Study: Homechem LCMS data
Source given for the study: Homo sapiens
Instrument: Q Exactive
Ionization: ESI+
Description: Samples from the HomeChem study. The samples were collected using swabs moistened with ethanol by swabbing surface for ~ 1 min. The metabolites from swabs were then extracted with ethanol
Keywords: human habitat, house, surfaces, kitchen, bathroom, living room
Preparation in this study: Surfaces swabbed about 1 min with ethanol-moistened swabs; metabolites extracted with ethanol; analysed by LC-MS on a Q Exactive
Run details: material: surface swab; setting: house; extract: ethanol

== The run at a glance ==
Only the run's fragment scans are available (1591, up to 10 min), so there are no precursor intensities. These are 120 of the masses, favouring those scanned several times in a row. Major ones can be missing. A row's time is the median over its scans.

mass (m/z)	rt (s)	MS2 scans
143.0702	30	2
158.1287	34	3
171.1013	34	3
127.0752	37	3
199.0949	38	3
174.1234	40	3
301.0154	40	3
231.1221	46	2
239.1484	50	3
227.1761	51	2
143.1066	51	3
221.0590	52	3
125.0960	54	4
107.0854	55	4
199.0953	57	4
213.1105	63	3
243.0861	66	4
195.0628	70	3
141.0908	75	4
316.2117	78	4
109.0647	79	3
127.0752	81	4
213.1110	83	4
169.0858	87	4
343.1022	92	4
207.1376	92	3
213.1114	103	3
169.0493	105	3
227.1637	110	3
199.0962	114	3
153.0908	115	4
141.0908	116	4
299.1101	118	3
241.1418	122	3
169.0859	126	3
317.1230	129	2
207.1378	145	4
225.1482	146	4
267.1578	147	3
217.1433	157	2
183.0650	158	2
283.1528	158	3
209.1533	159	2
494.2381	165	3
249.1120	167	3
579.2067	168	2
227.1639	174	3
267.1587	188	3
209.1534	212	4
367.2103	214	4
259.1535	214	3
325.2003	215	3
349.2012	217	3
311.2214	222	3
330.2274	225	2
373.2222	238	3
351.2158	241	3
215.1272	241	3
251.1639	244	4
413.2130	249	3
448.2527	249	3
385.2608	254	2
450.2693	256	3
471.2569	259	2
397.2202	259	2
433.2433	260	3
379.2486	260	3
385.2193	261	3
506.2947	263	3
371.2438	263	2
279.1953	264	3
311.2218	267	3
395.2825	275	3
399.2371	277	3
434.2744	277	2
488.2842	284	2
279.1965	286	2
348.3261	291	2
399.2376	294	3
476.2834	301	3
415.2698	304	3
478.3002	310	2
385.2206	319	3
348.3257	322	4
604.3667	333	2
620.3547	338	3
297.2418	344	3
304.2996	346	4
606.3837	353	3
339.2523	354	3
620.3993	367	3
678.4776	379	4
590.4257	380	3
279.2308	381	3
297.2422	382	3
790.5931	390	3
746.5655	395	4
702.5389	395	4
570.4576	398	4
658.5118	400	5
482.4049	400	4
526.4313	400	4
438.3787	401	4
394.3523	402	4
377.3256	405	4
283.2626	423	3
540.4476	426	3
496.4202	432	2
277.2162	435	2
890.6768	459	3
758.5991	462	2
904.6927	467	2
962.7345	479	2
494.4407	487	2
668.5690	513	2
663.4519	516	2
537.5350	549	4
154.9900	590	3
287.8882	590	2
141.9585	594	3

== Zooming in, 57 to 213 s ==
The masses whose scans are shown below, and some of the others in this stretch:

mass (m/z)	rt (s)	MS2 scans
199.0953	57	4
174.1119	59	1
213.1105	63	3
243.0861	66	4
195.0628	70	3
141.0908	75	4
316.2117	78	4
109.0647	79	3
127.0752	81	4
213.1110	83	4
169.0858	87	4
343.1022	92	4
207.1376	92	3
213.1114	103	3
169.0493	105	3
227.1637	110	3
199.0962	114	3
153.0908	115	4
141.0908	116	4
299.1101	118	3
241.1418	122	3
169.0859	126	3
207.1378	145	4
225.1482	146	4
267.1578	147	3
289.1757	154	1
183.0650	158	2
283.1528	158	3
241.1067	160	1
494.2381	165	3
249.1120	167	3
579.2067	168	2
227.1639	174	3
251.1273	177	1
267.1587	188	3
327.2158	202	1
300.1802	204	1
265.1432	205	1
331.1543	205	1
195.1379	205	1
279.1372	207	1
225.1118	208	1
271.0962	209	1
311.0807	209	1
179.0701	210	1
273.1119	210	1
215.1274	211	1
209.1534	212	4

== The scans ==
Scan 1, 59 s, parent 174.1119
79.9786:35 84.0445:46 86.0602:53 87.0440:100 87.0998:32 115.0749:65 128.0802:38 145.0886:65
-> Ion C8H16NO3+, likely [M+H]+ of C8H15NO3; structure open. Confidence 0.92.
Peaks:
m/z 84.0445 C4H6NO+
m/z 86.0602 C4H8NO+
m/z 87.0440 C4H7O2+
m/z 115.0749 C6H11O2+

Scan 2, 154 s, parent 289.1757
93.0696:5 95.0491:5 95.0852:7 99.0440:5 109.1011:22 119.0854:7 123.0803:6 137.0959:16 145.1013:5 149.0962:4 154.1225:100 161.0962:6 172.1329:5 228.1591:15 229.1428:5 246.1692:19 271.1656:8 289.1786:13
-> Ion C13H25N2O5+, likely [M+H]+ of C13H24N2O5; structure open. Confidence 0.76.
Peaks:
m/z 93.0696 C7H9+
m/z 95.0491 C6H7O+
m/z 95.0852 C7H11+
m/z 99.0440 C5H7O2+
m/z 109.1011 C8H13+
m/z 119.0854 C9H11+
m/z 123.0803 C8H11O+
m/z 137.0959 C9H13O+
m/z 145.1013 C11H13+
m/z 149.0962 C10H13O+
m/z 154.1225 C9H16NO+
m/z 161.0962 C11H13O+
m/z 172.1329 C9H18NO2+
m/z 228.1591 C12H22NO3+
m/z 229.1428 C12H21O4+
m/z 246.1692 C12H24NO4+
m/z 271.1656 C13H23N2O4+
m/z 289.1786 precursor

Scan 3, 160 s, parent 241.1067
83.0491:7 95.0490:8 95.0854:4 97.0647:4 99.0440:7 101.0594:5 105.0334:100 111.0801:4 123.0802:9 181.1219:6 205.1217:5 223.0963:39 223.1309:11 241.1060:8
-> Ion C12H17O5+, likely [M+H]+ of C12H16O5; structure open. Confidence 1.00. Likely class: Benzene and substituted derivatives.
Chance of each structure for C12H16O5 [M+H]+:
[3-hydroxy-2,2-bis(hydroxymethyl)propyl] benzoate, O=C(OCC(CO)(CO)CO)c1ccccc1 (0.49)
other (0.51)
Peaks:
m/z 83.0491 C5H7O+
m/z 95.0490 C6H7O+
m/z 95.0854 C7H11+
m/z 97.0647 C6H9O+
m/z 99.0440 C5H7O2+
m/z 101.0594 C5H9O2+
m/z 105.0334 C7H5O+
m/z 111.0801 C7H11O+
m/z 123.0802 C8H11O+
m/z 223.0963 C12H15O4+
m/z 241.1060 precursor

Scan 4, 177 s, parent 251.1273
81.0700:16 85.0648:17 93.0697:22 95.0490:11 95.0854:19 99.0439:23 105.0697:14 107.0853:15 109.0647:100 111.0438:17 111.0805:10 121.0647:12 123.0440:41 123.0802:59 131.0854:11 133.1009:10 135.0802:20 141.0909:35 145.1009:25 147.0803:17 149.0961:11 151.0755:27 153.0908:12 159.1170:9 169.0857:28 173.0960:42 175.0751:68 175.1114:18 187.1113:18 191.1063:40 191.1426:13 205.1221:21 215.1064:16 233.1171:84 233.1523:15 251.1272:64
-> Ion formula C14H19O4+; adduct and structure open. Confidence 1.00.
Peaks:
m/z 81.0700 C6H9+
m/z 85.0648 C5H9O+
m/z 93.0697 C7H9+
m/z 95.0490 C6H7O+
m/z 95.0854 C7H11+
m/z 99.0439 C5H7O2+
m/z 105.0697 C8H9+
m/z 107.0853 C8H11+
m/z 109.0647 C7H9O+
m/z 111.0438 C6H7O2+
m/z 111.0805 C7H11O+
m/z 121.0647 C8H9O+
m/z 123.0440 C7H7O2+
m/z 123.0802 C8H11O+
m/z 131.0854 C10H11+
m/z 133.1009 C10H13+
m/z 141.0909 C8H13O2+
m/z 145.1009 C11H13+
m/z 147.0803 C10H11O+
m/z 149.0961 C10H13O+
m/z 151.0755 C9H11O2+
m/z 153.0908 C9H13O2+
m/z 159.1170 C12H15+
m/z 169.0857 C9H13O3+
m/z 173.0960 C12H13O+
m/z 175.0751 C11H11O2+
m/z 175.1114 C12H15O+
m/z 187.1113 C13H15O+
m/z 191.1063 C12H15O2+
m/z 205.1221 C13H17O2+
m/z 215.1064 C14H15O2+
m/z 233.1171 C14H17O3+
m/z 251.1272 precursor

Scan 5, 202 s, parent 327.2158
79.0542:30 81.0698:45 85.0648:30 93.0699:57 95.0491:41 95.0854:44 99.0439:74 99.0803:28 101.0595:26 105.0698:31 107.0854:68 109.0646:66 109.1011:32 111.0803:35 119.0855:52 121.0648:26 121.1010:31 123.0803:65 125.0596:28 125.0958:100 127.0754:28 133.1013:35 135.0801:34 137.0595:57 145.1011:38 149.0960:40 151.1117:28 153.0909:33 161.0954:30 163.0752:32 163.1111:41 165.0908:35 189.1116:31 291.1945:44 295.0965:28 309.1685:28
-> Ion C18H31O5+, likely [M+H]+ of C18H30O5; structure open. Confidence 0.92.
Peaks:
m/z 79.0542 C6H7+
m/z 81.0698 C6H9+
m/z 85.0648 C5H9O+
m/z 93.0699 C7H9+
m/z 95.0491 C6H7O+
m/z 95.0854 C7H11+
m/z 99.0439 C5H7O2+
m/z 99.0803 C6H11O+
m/z 101.0595 C5H9O2+
m/z 105.0698 C8H9+
m/z 107.0854 C8H11+
m/z 109.0646 C7H9O+
m/z 109.1011 C8H13+
m/z 111.0803 C7H11O+
m/z 119.0855 C9H11+
m/z 121.0648 C8H9O+
m/z 121.1010 C9H13+
m/z 123.0803 C8H11O+
m/z 125.0596 C7H9O2+
m/z 127.0754 C7H11O2+
m/z 133.1013 C10H13+
m/z 137.0595 C8H9O2+
m/z 145.1011 C11H13+
m/z 149.0960 C10H13O+
m/z 151.1117 C10H15O+
m/z 153.0909 C9H13O2+
m/z 161.0954 C11H13O+
m/z 163.0752 C10H11O2+
m/z 163.1111 C11H15O+
m/z 165.0908 C10H13O2+
m/z 189.1116 C9H17O4+
m/z 291.1945 C18H27O3+

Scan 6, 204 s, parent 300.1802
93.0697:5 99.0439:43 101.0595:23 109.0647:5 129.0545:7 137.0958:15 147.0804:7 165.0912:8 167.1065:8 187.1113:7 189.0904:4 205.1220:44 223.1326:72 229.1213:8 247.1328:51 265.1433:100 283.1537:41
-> Ion C15H26NO5+, likely [M+NH4]+ of C15H22O5; structure open. Confidence 0.99.
Chance of each structure for C15H22O5 [M+NH4]+:
2,5,8,11,14-Pentadecanepentone, CC(=O)CCC(=O)CCC(=O)CCC(=O)CCC(C)=O (0.13)
other (0.87)
Peaks:
m/z 93.0697 C7H9+
m/z 99.0439 C5H7O2+
m/z 101.0595 C5H9O2+
m/z 109.0647 C7H9O+
m/z 129.0545 C6H9O3+
m/z 137.0958 C9H13O+
m/z 147.0804 C10H11O+
m/z 165.0912 C10H13O2+
m/z 167.1065 C10H15O2+
m/z 187.1113 C13H15O+
m/z 189.0904 C12H13O2+
m/z 205.1220 C13H17O2+
m/z 223.1326 C13H19O3+
m/z 229.1213 C15H17O2+
m/z 247.1328 C15H19O3+
m/z 265.1433 C15H21O4+
m/z 283.1537 C15H23O5+

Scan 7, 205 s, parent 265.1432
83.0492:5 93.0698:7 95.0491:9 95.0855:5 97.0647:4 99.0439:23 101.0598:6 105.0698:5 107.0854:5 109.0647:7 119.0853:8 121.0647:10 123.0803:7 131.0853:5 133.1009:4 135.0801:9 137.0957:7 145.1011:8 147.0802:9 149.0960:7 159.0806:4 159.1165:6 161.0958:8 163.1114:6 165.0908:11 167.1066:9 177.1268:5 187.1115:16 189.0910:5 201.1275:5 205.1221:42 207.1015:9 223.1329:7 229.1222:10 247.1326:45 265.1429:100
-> Appears at about the same time as scan 6, and the two masses fit one molecule, C15H22O5, as [M+NH4]+ there and [M+H-H2O]+ here. That would make the ion C15H21O4+.
Peaks:
m/z 83.0492 C5H7O+
m/z 93.0698 C7H9+
m/z 95.0491 C6H7O+
m/z 95.0855 C7H11+
m/z 97.0647 C6H9O+
m/z 99.0439 C5H7O2+
m/z 101.0598 C5H9O2+
m/z 105.0698 C8H9+
m/z 107.0854 C8H11+
m/z 109.0647 C7H9O+
m/z 119.0853 C9H11+
m/z 121.0647 C8H9O+
m/z 123.0803 C8H11O+
m/z 131.0853 C10H11+
m/z 133.1009 C10H13+
m/z 137.0957 C9H13O+
m/z 145.1011 C11H13+
m/z 147.0802 C10H11O+
m/z 149.0960 C10H13O+
m/z 159.0806 C11H11O+
m/z 159.1165 C12H15+
m/z 161.0958 C11H13O+
m/z 163.1114 C11H15O+
m/z 165.0908 C10H13O2+
m/z 167.1066 C10H15O2+
m/z 177.1268 C12H17O+
m/z 187.1115 C13H15O+
m/z 189.0910 C12H13O2+
m/z 201.1275 C14H17O+
m/z 205.1221 C13H17O2+
m/z 207.1015 C12H15O3+
m/z 223.1329 C13H19O3+
m/z 229.1222 C15H17O2+
m/z 247.1326 C15H19O3+
m/z 265.1429 precursor

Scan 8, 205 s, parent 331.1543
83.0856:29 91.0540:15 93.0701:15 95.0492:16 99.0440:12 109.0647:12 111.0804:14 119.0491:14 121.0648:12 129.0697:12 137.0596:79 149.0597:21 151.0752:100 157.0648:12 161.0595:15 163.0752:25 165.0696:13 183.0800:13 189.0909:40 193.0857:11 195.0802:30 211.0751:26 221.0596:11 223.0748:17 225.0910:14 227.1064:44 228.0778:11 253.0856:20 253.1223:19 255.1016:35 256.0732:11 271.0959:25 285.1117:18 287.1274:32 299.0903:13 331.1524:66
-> Ion formula C19H23O5+; adduct and structure open. Confidence 1.00.
Peaks:
m/z 83.0856 C6H11+
m/z 91.0540 C7H7+
m/z 93.0701 C7H9+
m/z 95.0492 C6H7O+
m/z 99.0440 C5H7O2+
m/z 109.0647 C7H9O+
m/z 111.0804 C7H11O+
m/z 119.0491 C8H7O+
m/z 121.0648 C8H9O+
m/z 129.0697 C10H9+
m/z 137.0596 C8H9O2+
m/z 149.0597 C9H9O2+
m/z 151.0752 C9H11O2+
m/z 157.0648 C11H9O+
m/z 161.0595 C10H9O2+
m/z 163.0752 C10H11O2+
m/z 165.0696 C13H9+
m/z 183.0800 C13H11O+
m/z 189.0909 C12H13O2+
m/z 193.0857 C11H13O3+
m/z 195.0802 C14H11O+
m/z 211.0751 C14H11O2+
m/z 225.0910 C15H13O2+
m/z 227.1064 C15H15O2+
m/z 228.0778 C14H12O3+•
m/z 253.0856 C16H13O3+
m/z 253.1223 C17H17O2+
m/z 255.1016 C16H15O3+
m/z 256.0732 C15H12O4+•
m/z 271.0959 C16H15O4+
m/z 285.1117 C17H17O4+
m/z 287.1274 C17H19O4+
m/z 331.1524 precursor

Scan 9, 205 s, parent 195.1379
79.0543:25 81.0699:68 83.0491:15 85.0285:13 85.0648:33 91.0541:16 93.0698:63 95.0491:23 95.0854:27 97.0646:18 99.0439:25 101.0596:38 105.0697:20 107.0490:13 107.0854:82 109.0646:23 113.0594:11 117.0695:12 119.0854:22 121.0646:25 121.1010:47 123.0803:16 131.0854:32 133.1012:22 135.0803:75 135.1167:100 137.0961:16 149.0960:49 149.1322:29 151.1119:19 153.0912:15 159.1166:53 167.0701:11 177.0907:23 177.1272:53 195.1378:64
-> Ion formula C12H19O2+; adduct and structure open. Confidence 1.00.
Peaks:
m/z 79.0543 C6H7+
m/z 81.0699 C6H9+
m/z 83.0491 C5H7O+
m/z 85.0285 C4H5O2+
m/z 85.0648 C5H9O+
m/z 91.0541 C7H7+
m/z 93.0698 C7H9+
m/z 95.0491 C6H7O+
m/z 95.0854 C7H11+
m/z 97.0646 C6H9O+
m/z 99.0439 C5H7O2+
m/z 101.0596 C5H9O2+
m/z 105.0697 C8H9+
m/z 107.0490 C7H7O+
m/z 107.0854 C8H11+
m/z 109.0646 C7H9O+
m/z 113.0594 C6H9O2+
m/z 117.0695 C9H9+
m/z 119.0854 C9H11+
m/z 121.0646 C8H9O+
m/z 121.1010 C9H13+
m/z 123.0803 C8H11O+
m/z 131.0854 C10H11+
m/z 133.1012 C10H13+
m/z 135.1167 C10H15+
m/z 137.0961 C9H13O+
m/z 149.0960 C10H13O+
m/z 149.1322 C11H17+
m/z 151.1119 C10H15O+
m/z 153.0912 C9H13O2+
m/z 159.1166 C12H15+
m/z 177.1272 C12H17O+
m/z 195.1378 precursor

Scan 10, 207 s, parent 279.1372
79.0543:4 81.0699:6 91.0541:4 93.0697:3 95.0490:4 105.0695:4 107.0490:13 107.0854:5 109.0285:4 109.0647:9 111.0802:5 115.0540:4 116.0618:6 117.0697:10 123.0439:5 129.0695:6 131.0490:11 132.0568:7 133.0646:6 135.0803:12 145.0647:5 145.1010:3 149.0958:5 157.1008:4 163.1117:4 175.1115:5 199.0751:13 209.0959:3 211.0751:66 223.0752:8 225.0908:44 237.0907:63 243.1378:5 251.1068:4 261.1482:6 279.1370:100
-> Ion formula C19H19O2+; adduct and structure open. Confidence 0.96.
Peaks:
m/z 79.0543 C6H7+
m/z 81.0699 C6H9+
m/z 91.0541 C7H7+
m/z 93.0697 C7H9+
m/z 95.0490 C6H7O+
m/z 105.0695 C8H9+
m/z 107.0490 C7H7O+
m/z 107.0854 C8H11+
m/z 109.0285 C6H5O2+
m/z 109.0647 C7H9O+
m/z 111.0802 C7H11O+
m/z 115.0540 C9H7+
m/z 117.0697 C9H9+
m/z 123.0439 C7H7O2+
m/z 129.0695 C10H9+
m/z 131.0490 C9H7O+
m/z 132.0568 C9H8O+•
m/z 133.0646 C9H9O+
m/z 145.0647 C10H9O+
m/z 145.1010 C11H13+
m/z 149.0958 C10H13O+
m/z 157.1008 C12H13+
m/z 163.1117 C11H15O+
m/z 175.1115 C12H15O+
m/z 199.0751 C13H11O2+
m/z 209.0959 C15H13O+
m/z 211.0751 C14H11O2+
m/z 223.0752 C15H11O2+
m/z 225.0908 C15H13O2+
m/z 237.0907 C16H13O2+
m/z 251.1068 C17H15O2+
m/z 279.1370 precursor

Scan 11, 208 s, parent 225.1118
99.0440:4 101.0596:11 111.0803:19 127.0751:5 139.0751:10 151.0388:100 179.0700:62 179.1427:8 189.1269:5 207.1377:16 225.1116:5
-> Ion C12H17O4+, likely [M+H]+ of C12H16O4; structure open. Confidence 0.98.
Chance of each structure for C12H16O4 [M+H]+:
5-(diethoxymethyl)-1,3-benzodioxole, CCOC(OCC)c1ccc2c(c1)OCO2 (0.19)
other (0.81)
Peaks:
m/z 99.0440 C5H7O2+
m/z 101.0596 C5H9O2+
m/z 111.0803 C7H11O+
m/z 127.0751 C7H11O2+
m/z 139.0751 C8H11O2+
m/z 151.0388 C8H7O3+
m/z 179.0700 C10H11O3+
m/z 225.1116 precursor

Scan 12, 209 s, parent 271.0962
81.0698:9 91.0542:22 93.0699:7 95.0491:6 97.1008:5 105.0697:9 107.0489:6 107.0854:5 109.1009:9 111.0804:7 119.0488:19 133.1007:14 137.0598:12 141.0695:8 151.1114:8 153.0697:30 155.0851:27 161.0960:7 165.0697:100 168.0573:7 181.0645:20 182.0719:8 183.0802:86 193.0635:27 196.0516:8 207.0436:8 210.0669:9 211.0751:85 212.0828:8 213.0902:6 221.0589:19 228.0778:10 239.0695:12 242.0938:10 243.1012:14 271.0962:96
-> Ion formula C16H15O4+; adduct and structure open. Confidence 1.00. Likely class: Stilbenes.
Peaks:
m/z 81.0698 C6H9+
m/z 91.0542 C7H7+
m/z 93.0699 C7H9+
m/z 95.0491 C6H7O+
m/z 105.0697 C8H9+
m/z 107.0489 C7H7O+
m/z 107.0854 C8H11+
m/z 119.0488 C8H7O+
m/z 137.0598 C8H9O2+
m/z 141.0695 C11H9+
m/z 153.0697 C12H9+
m/z 155.0851 C12H11+
m/z 165.0697 C13H9+
m/z 181.0645 C13H9O+
m/z 183.0802 C13H11O+
m/z 211.0751 C14H11O2+
m/z 213.0902 C14H13O2+
m/z 221.0589 C15H9O2+
m/z 239.0695 C15H11O3+
m/z 242.0938 C15H14O3+•
m/z 243.1012 C15H15O3+
m/z 271.0962 precursor

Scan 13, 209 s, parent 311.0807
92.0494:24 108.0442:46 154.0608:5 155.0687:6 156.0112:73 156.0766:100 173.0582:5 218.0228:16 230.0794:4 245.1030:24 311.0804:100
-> Putatively Sulfadimethoxine (C12H14N4O4S, [M+H]+): COc1cc(NS(=O)(=O)c2ccc(N)cc2)nc(OC)n1 Ambiguous: Sulfadoxine (COc1ncnc(NS(=O)(=O)c2ccc(N)cc2)c1OC) fits too. Class: Benzenoids / Benzene and substituted derivatives.
Peaks:
m/z 92.0494 C6H6N+
m/z 108.0442 C6H6NO+
m/z 154.0608 C6H8N3O2+
m/z 156.0112 C6H6NO2S+
m/z 156.0766 C6H10N3O2+
m/z 218.0228 C6H8N3O4S+
m/z 245.1030 C12H13N4O2+
m/z 311.0804 precursor

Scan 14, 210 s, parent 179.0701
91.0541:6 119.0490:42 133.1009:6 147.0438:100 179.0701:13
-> Ion formula C10H11O3+; adduct and structure open. Possibly formed in the source. Confidence 1.00.
Peaks:
m/z 91.0541 C7H7+
m/z 119.0490 C8H7O+
m/z 147.0438 C9H7O2+
m/z 179.0701 precursor

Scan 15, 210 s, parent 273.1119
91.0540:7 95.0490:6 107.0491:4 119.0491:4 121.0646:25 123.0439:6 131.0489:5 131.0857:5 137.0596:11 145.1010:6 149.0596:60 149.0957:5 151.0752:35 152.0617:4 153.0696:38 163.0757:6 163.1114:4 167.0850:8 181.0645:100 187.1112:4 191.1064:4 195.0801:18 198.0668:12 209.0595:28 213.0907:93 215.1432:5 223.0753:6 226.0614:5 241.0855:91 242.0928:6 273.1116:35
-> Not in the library, but it fragments like Rhapontigenin (COc1ccc(C=Cc2cc(O)cc(O)c2)cc1O) offset by +14.0157 = +CH2. Formula C16H16O4, [M+H]+. Suggests one more CH2 (methylated form or homolog). The formula is firmer than the structure.
Peaks:
m/z 91.0540 C7H7+
m/z 95.0490 C6H7O+
m/z 107.0491 C7H7O+
m/z 121.0646 C8H9O+
m/z 123.0439 C7H7O2+
m/z 131.0489 C9H7O+
m/z 131.0857 C10H11+
m/z 137.0596 C8H9O2+
m/z 145.1010 C11H13+
m/z 149.0596 C9H9O2+
m/z 151.0752 C9H11O2+
m/z 153.0696 C12H9+
m/z 163.0757 C10H11O2+
m/z 167.0850 C13H11+
m/z 181.0645 C13H9O+
m/z 195.0801 C14H11O+
m/z 198.0668 C13H10O2+•
m/z 209.0595 C14H9O2+
m/z 213.0907 C14H13O2+
m/z 223.0753 C15H11O2+
m/z 241.0855 C15H13O3+
m/z 273.1116 precursor

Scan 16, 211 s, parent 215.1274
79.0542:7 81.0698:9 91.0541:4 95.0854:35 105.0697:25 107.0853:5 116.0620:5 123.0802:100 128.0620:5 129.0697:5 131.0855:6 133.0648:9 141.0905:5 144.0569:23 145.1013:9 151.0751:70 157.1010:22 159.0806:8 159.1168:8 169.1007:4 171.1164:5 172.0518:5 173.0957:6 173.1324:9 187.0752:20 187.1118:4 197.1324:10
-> Ion C11H19O4+, likely [M+H]+ of C11H18O4; structure open. Confidence 0.93.
Peaks:
m/z 79.0542 C6H7+
m/z 81.0698 C6H9+
m/z 91.0541 C7H7+
m/z 95.0854 C7H11+
m/z 105.0697 C8H9+
m/z 107.0853 C8H11+
m/z 123.0802 C8H11O+
m/z 129.0697 C10H9+
m/z 131.0855 C10H11+
m/z 133.0648 C9H9O+
m/z 141.0905 C8H13O2+
m/z 151.0751 C9H11O2+

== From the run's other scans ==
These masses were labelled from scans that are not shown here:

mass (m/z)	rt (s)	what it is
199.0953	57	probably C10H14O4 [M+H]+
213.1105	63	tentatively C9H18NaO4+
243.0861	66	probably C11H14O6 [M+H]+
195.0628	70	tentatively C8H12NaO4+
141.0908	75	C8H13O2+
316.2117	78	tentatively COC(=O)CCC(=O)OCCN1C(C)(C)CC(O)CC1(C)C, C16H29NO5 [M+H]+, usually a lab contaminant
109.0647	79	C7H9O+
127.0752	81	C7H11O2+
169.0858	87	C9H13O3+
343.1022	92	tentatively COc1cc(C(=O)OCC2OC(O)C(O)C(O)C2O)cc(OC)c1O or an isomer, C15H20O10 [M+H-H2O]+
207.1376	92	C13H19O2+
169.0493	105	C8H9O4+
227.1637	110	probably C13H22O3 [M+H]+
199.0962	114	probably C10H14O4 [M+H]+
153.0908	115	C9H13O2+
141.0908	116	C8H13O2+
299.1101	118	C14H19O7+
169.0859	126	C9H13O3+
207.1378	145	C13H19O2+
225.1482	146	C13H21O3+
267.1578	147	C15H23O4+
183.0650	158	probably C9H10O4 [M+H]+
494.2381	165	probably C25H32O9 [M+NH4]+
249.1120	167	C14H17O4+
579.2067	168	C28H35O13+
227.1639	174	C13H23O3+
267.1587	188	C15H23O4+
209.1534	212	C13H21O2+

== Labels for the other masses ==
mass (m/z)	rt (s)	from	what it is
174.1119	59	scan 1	probably C8H15NO3 [M+H]+
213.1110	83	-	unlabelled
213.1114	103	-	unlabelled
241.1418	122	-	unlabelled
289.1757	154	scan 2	probably C13H24N2O5 [M+H]+
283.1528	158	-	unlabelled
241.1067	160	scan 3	probably C12H16O5 [M+H]+
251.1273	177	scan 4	C14H19O4+
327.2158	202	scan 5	probably C18H30O5 [M+H]+
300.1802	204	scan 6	probably C15H22O5 [M+NH4]+
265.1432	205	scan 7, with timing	probably [M+H-H2O]+ of the molecule that gives 300.1802 (C15H22O5)
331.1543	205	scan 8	C19H23O5+
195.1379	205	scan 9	C12H19O2+
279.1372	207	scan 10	C19H19O2+
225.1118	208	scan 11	probably C12H16O4 [M+H]+
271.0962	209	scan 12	C16H15O4+
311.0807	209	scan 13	putatively Sulfadimethoxine or an isomer, C12H14N4O4S [M+H]+, often an added standard
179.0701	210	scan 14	C10H11O3+
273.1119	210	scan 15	probably C16H16O4 [M+H]+
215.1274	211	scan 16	probably C11H18O4 [M+H]+

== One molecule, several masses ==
- At 204 s, 2 masses probably come from one molecule, C15H22O5: 300.1802 [M+NH4]+ and 265.1432 [M+H-H2O]+.